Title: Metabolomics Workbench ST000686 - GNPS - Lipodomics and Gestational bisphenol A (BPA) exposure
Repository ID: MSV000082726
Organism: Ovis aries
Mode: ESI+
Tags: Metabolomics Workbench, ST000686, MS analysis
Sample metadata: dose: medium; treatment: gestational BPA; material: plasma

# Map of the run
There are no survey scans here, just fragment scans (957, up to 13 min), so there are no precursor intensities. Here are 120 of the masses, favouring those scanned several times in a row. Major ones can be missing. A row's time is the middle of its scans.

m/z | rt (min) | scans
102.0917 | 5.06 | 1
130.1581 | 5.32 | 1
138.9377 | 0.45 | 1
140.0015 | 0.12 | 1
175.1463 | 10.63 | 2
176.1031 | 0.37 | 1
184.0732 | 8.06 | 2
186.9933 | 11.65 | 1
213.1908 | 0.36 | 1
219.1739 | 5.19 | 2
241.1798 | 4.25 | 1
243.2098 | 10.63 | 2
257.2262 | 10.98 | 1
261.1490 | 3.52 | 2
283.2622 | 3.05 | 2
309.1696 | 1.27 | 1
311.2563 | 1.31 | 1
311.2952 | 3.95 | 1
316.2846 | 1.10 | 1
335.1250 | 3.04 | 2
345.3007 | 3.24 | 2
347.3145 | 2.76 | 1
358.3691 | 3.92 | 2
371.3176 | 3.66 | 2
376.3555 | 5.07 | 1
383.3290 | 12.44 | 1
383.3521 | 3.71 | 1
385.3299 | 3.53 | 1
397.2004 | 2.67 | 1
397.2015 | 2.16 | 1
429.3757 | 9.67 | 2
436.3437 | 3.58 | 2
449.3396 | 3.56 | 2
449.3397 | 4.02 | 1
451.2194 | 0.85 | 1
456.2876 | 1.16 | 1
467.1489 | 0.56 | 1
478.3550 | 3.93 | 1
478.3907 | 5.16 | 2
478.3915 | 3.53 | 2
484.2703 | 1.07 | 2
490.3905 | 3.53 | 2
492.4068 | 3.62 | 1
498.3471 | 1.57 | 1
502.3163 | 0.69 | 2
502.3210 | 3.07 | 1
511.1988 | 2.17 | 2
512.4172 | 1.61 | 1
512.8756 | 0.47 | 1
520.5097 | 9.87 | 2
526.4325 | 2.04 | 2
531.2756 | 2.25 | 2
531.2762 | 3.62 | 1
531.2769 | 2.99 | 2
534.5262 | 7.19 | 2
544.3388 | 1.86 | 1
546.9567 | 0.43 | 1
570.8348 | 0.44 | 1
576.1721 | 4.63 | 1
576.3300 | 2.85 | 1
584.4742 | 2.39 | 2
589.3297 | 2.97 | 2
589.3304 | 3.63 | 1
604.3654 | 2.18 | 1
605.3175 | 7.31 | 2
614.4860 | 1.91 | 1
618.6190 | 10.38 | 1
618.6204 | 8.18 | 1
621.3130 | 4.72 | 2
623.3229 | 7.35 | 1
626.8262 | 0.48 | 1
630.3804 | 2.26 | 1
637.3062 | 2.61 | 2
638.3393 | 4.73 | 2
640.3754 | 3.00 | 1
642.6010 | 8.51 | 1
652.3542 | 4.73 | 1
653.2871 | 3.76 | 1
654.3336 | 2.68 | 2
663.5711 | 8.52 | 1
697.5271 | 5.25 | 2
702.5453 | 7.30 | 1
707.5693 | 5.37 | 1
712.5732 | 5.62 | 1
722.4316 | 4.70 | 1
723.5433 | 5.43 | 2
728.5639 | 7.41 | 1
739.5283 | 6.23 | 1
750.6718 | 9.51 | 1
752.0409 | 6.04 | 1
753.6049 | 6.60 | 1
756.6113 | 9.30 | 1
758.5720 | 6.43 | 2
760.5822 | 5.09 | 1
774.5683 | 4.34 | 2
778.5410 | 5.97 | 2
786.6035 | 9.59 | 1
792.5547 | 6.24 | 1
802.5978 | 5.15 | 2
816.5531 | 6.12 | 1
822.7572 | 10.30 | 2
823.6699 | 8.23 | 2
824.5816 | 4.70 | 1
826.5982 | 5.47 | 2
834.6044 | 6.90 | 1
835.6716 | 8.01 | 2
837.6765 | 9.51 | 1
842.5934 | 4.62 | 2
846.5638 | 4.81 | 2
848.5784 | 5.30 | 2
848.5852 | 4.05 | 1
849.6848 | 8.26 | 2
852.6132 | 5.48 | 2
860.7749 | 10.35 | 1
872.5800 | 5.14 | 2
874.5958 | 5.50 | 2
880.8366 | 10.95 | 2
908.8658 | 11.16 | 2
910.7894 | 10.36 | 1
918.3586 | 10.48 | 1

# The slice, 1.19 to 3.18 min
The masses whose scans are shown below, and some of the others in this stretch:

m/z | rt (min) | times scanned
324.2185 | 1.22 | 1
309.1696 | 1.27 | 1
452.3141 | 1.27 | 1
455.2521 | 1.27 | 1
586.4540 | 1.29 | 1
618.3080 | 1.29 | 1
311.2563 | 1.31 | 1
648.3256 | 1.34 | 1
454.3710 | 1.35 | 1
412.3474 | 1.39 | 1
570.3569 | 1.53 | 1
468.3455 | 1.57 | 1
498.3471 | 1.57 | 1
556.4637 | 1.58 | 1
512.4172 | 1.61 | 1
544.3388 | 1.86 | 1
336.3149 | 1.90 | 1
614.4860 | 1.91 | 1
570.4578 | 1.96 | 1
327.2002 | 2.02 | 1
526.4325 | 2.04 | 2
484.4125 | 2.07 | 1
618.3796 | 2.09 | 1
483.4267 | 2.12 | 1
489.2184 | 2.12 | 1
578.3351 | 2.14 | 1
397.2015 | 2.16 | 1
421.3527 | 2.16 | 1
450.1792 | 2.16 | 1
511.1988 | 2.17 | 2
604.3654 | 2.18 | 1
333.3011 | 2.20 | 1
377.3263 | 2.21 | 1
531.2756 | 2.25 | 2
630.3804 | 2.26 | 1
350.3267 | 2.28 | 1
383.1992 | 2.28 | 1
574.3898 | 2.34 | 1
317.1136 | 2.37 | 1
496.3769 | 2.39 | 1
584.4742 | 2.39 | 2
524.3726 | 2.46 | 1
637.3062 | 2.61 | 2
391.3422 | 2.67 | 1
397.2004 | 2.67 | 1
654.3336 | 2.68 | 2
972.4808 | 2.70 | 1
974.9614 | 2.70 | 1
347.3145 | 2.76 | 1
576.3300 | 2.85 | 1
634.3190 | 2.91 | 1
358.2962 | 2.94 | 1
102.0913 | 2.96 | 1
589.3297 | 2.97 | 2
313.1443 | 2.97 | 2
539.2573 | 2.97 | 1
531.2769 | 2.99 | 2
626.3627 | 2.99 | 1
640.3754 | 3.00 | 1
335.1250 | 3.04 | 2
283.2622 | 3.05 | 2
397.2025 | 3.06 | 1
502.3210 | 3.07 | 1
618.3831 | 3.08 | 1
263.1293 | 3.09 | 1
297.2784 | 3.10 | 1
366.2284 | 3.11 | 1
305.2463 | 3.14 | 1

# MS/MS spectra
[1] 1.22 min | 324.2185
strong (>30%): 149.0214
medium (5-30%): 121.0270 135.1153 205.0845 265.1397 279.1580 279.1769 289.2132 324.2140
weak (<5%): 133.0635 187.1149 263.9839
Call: The ion is C18H30NO4+. A better scan would help confirm this. Some main peaks are unassigned, so the spectrum may be mixed.

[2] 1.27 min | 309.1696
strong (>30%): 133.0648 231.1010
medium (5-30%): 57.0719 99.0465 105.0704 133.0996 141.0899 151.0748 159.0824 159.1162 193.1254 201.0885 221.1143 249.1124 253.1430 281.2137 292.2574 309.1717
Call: C17H25O5+; most likely C17H24O5 as [M+H]+. No structure assigned. Estimated probability 0.81.
Annotated peaks: m/z 105.0704 C8H9+; m/z 133.0648 C9H9O+; m/z 141.0899 C8H13O2+; m/z 151.0748 C9H11O2+; m/z 159.1162 C12H15+; m/z 231.1010 C14H15O3+; m/z 249.1124 C14H17O4+ (C3H8O lost); m/z 253.1430 C14H21O4+ (C3H4O lost); m/z 309.1717 C17H25O5+ (precursor)

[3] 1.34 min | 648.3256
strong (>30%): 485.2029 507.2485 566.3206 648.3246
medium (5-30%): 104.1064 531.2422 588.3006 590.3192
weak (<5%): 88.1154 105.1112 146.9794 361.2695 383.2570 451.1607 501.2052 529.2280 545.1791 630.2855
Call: Precursor loses C2H4O2 to 588.3006. Fragments with one fitting formula: 104.1064 C5H14NO+. No confident formula. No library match.

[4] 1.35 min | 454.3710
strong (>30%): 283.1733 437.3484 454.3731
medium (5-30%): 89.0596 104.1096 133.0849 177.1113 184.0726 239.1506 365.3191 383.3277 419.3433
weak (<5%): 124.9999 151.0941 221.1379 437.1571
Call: C23H52NO7+; most likely C23H48O7 as [M+NH4]+. No structure assigned. Estimated probability 0.95. Likely class: Organooxygen compounds.
Annotated peaks: m/z 89.0596 C4H9O2+; m/z 133.0849 C6H13O3+; m/z 177.1113 C8H17O4+; m/z 221.1379 C10H21O5+; m/z 239.1506 C10H23O6+; m/z 283.1733 C12H27O7+; m/z 437.3484 C23H49O7+ (NH3 lost); m/z 454.3731 C23H52NO7+ (precursor)
Structure candidates for C23H48O7 [M+NH4]+, most likely first: CCCCCCCCCCCOCCOCCOCCOCCOCCOCCO, p=0.39; CCCCCCCCCC(C)OCCOCCOCCOCCOCCOCCO (in silico), p=0.03; none of these, p=0.58

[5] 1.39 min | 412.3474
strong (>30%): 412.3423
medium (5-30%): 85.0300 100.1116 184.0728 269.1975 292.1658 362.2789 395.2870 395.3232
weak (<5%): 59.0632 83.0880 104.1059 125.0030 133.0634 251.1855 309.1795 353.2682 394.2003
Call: Fragments with one fitting formula: 104.1059 C5H14NO+, 100.1116 C6H14N+. No confident formula. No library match.

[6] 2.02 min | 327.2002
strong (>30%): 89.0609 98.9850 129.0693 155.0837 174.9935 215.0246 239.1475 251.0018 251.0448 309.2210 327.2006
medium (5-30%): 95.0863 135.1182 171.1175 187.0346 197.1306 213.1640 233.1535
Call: Best ion formula, uncertain: C14H31O8+. This spectrum alone may not be enough to confirm it.

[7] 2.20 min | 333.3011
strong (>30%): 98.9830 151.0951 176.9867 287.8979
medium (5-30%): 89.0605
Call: Best ion formula, uncertain: C19H41O4+. A better scan would help confirm this.

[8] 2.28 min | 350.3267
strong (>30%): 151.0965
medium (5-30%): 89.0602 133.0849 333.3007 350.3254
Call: Tentatively 2-[2-(2-tridecoxyethoxy)ethoxy]ethanol, CCCCCCCCCCCCCOCCOCCOCCO or a related isomer (C19H40O4, [M+NH4]+). Estimated probability 0.51. Likely class: Organooxygen compounds.
Annotated peaks: m/z 151.0965 C6H15O4+; m/z 333.3007 C19H41O4+ (NH3 lost); m/z 350.3254 C19H44NO4+ (precursor)

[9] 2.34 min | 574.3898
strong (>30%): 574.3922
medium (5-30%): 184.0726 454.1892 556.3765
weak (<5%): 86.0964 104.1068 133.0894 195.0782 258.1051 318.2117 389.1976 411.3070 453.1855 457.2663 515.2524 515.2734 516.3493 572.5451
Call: Precursor loses H2O to 556.3765. Fragments with one fitting formula: 104.1068 C5H14NO+, 86.0964 C5H12N+. No confident formula. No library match.

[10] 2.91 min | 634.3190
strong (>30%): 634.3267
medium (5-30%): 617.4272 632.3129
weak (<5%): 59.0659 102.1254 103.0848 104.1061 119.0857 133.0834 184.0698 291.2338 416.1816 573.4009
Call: Fragments with one fitting formula: 119.0857 C9H11+, 104.1061 C5H14NO+. No confident formula. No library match.

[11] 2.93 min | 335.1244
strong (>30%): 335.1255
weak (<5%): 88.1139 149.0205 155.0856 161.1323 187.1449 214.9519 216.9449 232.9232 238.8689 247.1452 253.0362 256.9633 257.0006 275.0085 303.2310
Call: Best ion formula, uncertain: C19H20NaO4+. A better scan would help confirm this.

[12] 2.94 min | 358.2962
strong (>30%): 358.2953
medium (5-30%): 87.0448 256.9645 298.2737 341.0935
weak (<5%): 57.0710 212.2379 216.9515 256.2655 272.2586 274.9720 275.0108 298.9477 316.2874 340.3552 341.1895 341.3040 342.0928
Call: Best ion formula, uncertain: C20H40NO4+. This spectrum alone may not be enough to confirm it. Estimated probability 0.66.
Annotated peaks: m/z 57.0710 C4H9+; m/z 87.0448 C4H7O2+; m/z 212.2379 C14H30N+; m/z 256.2655 C16H34NO+; m/z 272.2586 C16H34NO2+ (C4H6O2 lost); m/z 298.2737 C18H36NO2+ (C2H4O2 lost); m/z 358.2953 C20H40NO4+ (precursor)

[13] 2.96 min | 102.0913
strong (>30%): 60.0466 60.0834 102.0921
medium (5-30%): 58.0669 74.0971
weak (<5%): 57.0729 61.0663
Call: Best ion formula, uncertain: C5H12NO+.

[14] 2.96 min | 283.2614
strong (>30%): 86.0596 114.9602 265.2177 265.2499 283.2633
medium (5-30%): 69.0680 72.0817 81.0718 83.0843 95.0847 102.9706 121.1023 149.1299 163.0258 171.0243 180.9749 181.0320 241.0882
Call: The ion is C18H35O2+. A better scan would help confirm this.

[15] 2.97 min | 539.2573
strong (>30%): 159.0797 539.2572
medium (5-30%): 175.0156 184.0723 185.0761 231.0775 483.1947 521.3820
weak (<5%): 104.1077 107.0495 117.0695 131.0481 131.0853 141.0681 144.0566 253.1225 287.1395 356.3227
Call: Precursor loses C4H8 to 483.1947. Fragments with one fitting formula: 131.0853 C10H11+, 104.1077 C5H14NO+. No confident formula. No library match.

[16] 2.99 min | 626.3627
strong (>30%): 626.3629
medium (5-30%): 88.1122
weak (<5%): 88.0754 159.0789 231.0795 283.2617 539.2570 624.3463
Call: Fragments with one fitting formula: 88.1122 C5H14N+, 88.0754 C4H10NO+. Formula candidates: C36H53NO6P+, score 0.08. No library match.

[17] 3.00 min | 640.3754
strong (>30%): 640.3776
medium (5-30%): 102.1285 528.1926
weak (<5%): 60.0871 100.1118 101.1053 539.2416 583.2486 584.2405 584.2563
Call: Fragments with one fitting formula: 102.1285 C6H16N+, 100.1118 C6H14N+. No confident formula. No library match.

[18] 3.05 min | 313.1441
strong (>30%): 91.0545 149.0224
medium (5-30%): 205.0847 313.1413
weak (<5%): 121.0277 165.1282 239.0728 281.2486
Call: Likely Benzyl butyl phthalate, CCCCOC(=O)c1ccccc1C(=O)OCc1ccccc1 or a close isomer (C19H20O4, [M+H]+). Estimated probability 0.90. Likely class: Benzene and substituted derivatives.
Annotated peaks: m/z 91.0545 C7H7+; m/z 121.0277 C7H5O2+; m/z 149.0224 C8H5O3+; m/z 205.0847 C12H13O3+; m/z 313.1413 C19H21O4+ (precursor)

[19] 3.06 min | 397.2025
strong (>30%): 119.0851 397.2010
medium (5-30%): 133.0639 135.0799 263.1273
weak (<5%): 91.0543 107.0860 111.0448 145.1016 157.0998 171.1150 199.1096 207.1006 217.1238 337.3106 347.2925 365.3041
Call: The ion is C24H29O5+. Estimated probability 0.94.
Annotated peaks: m/z 119.0851 C9H11+; m/z 133.0639 C9H9O+; m/z 135.0799 C9H11O+; m/z 263.1273 C15H19O4+; m/z 397.2010 C24H29O5+ (precursor)
Structure candidates for C24H30O6 [M+H-H2O]+, most likely first: Dimethyldibenzylidene sorbitol, Cc1ccc(C2OC3COC(c4ccc(C)c(C)c4)OC3C(C(O)CO)O2)cc1C, p=0.21; Cc1ccc(C)c(C2OC3COC(c4cc(C)ccc4C)OC3C(C(O)CO)O2)c1, p=0.04; none of these, p=0.75

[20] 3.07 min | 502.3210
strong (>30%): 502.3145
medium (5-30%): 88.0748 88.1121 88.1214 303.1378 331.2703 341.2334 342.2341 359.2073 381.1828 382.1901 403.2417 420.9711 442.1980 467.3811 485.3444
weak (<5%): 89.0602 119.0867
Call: Fragments with one fitting formula: 119.0867 C9H11+, 89.0602 C4H9O2+, 88.1121 C5H14N+, 88.0748 C4H10NO+. No confident formula. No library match.

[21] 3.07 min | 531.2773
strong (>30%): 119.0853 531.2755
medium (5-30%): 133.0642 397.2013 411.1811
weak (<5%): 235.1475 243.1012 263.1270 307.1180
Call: Fragments with one fitting formula: 119.0853 C9H11+. Formula candidates: C33H39O6+, score 0.09. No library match.

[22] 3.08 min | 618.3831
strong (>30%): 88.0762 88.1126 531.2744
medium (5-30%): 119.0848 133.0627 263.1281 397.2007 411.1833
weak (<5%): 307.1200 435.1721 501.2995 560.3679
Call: Fragments with one fitting formula: 88.1126 C5H14N+, 88.0762 C4H10NO+. No confident formula. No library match.

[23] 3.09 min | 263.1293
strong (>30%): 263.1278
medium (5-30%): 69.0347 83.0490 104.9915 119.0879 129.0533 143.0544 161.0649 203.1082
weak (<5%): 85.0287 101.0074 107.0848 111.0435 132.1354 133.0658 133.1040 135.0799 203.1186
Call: Best ion formula, uncertain: C15H19O4+. A better scan would help confirm this.

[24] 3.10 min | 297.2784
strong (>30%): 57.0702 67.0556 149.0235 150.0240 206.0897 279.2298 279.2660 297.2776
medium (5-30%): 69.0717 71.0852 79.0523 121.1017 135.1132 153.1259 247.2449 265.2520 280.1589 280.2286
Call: Best ion formula, uncertain: C19H37O2+. A better scan would help confirm this.

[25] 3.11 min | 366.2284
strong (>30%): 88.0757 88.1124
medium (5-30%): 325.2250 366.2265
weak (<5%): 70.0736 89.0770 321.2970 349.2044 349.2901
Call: Fragments with one fitting formula: 88.1124 C5H14N+, 88.0757 C4H10NO+. Formula candidates: C20H32NO5+, score 0.57. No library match.

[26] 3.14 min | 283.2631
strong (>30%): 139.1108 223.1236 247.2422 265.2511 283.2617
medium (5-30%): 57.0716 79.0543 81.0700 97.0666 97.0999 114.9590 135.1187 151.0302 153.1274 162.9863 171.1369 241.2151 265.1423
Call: The ion is C18H35O2+. Estimated probability 0.99. Likely class: Fatty Acyls.
Annotated peaks: m/z 79.0543 C6H7+; m/z 81.0700 C6H9+; m/z 97.0999 C7H13+; m/z 139.1108 C9H15O+; m/z 153.1274 C10H17O+; m/z 171.1369 C10H19O2+; m/z 241.2151 C15H29O2+ (C3H6 lost); m/z 247.2422 C18H31+ (2 H2O lost); m/z 265.2511 C18H33O+ (H2O lost); m/z 283.2617 C18H35O2+ (precursor)
Structure candidates for C18H34O2 [M+H]+, most likely first: 5-tetradecyloxolan-2-one, CCCCCCCCCCCCCCC1CCC(=O)O1, p=0.11; none of these, p=0.89

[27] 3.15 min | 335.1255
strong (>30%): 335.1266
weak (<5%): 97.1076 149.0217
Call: Tentatively Benzyl butyl phthalate, CCCCOC(=O)c1ccccc1C(=O)OCc1ccccc1 or a related isomer (C19H20O4, [M+Na]+). A better scan would help confirm this. Estimated probability 0.58.
Annotated peaks: m/z 149.0217 C6H6NaO3+; m/z 335.1266 C19H20NaO4+ (precursor)

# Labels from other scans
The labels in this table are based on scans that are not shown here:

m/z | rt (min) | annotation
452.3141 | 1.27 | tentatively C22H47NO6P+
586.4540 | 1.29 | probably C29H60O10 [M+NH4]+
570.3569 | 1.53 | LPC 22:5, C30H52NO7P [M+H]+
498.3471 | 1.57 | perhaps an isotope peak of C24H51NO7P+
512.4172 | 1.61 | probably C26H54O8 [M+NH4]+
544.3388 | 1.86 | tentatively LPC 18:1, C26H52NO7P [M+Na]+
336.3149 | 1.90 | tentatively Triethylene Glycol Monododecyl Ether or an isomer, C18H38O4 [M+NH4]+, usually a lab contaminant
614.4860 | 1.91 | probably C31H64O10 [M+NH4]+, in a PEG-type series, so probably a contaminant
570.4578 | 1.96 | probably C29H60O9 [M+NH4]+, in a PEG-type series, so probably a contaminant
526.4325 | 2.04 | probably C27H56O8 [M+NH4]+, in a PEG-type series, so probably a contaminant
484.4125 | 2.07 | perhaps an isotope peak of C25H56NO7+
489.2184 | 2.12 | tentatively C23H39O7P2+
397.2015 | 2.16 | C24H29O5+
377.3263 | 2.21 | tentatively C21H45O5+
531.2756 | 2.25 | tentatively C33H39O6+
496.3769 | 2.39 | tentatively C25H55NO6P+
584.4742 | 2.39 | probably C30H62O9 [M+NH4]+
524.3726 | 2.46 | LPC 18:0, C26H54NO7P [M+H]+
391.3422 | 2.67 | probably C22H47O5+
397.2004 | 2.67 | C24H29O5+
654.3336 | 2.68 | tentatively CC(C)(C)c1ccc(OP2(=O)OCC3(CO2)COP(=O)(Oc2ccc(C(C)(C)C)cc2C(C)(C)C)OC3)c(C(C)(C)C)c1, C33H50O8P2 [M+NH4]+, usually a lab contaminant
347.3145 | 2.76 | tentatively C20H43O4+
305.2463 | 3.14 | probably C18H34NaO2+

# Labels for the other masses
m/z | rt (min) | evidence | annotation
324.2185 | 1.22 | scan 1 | probably C18H30NO4+ (the spectrum may be mixed)
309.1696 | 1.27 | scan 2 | probably C17H24O5 [M+H]+
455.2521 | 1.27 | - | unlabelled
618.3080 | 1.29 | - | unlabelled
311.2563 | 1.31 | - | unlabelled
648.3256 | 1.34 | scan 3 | unlabelled
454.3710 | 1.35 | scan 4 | probably C23H48O7 [M+NH4]+
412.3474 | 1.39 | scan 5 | unlabelled
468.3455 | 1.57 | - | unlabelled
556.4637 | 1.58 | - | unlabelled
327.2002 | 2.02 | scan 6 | tentatively C14H31O8+
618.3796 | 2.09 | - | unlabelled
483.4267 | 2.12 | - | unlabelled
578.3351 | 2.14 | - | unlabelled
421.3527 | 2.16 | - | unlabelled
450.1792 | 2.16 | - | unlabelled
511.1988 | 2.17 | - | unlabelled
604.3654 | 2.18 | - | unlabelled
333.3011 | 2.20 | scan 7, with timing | probably [M+H]+ of the molecule that gives 350.3267 (tentatively 2-[2-(2-tridecoxyethoxy)ethoxy]ethanol or an isomer), usually a lab contaminant
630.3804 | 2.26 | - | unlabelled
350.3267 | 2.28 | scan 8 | tentatively 2-[2-(2-tridecoxyethoxy)ethoxy]ethanol or an isomer, C19H40O4 [M+NH4]+, usually a lab contaminant
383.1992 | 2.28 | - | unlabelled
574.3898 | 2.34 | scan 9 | unlabelled
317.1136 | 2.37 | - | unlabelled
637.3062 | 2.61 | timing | probably [M+H]+ of the molecule that gives 654.3336 (C33H50O8P2), usually a lab contaminant
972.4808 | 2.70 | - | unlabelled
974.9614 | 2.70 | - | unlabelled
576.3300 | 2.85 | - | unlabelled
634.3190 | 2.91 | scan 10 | unlabelled
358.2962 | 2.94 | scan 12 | tentatively C20H40NO4+
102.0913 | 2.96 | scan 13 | tentatively C5H12NO+
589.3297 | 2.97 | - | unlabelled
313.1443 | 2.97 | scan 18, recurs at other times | likely Benzyl butyl phthalate or an isomer, C19H20O4 [M+H]+, usually a lab contaminant (perhaps background, or a peak's tail)
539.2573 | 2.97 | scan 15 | unlabelled
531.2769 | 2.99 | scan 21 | unlabelled
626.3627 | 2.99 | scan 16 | unlabelled
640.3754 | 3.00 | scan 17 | unlabelled
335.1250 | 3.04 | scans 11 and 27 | tentatively Benzyl butyl phthalate or an isomer, C19H20O4 [M+Na]+, usually a lab contaminant
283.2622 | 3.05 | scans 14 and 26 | probably C18H35O2+
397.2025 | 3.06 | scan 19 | C24H29O5+
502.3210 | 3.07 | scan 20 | unlabelled
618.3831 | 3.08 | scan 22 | unlabelled
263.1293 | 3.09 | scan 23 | tentatively C15H19O4+
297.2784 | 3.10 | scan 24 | tentatively C19H37O2+
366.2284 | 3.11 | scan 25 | unlabelled

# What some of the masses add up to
- At 2.28 min, 2 masses probably come from one molecule, tentatively 2-[2-(2-tridecoxyethoxy)ethoxy]ethanol or an isomer (C19H40O4), usually a lab contaminant: 350.3267 [M+NH4]+ and 333.3011 [M+H]+.
- At 2.68 min, 2 masses probably come from one molecule, tentatively CC(C)(C)c1ccc(OP2(=O)OCC3(CO2)COP(=O)(Oc2ccc(C(C)(C)C)cc2C(C)(C)C)OC3)c(C(C)(C)C)c1 (C33H50O8P2), usually a lab contaminant: 654.3336 [M+NH4]+ and 637.3062 [M+H]+.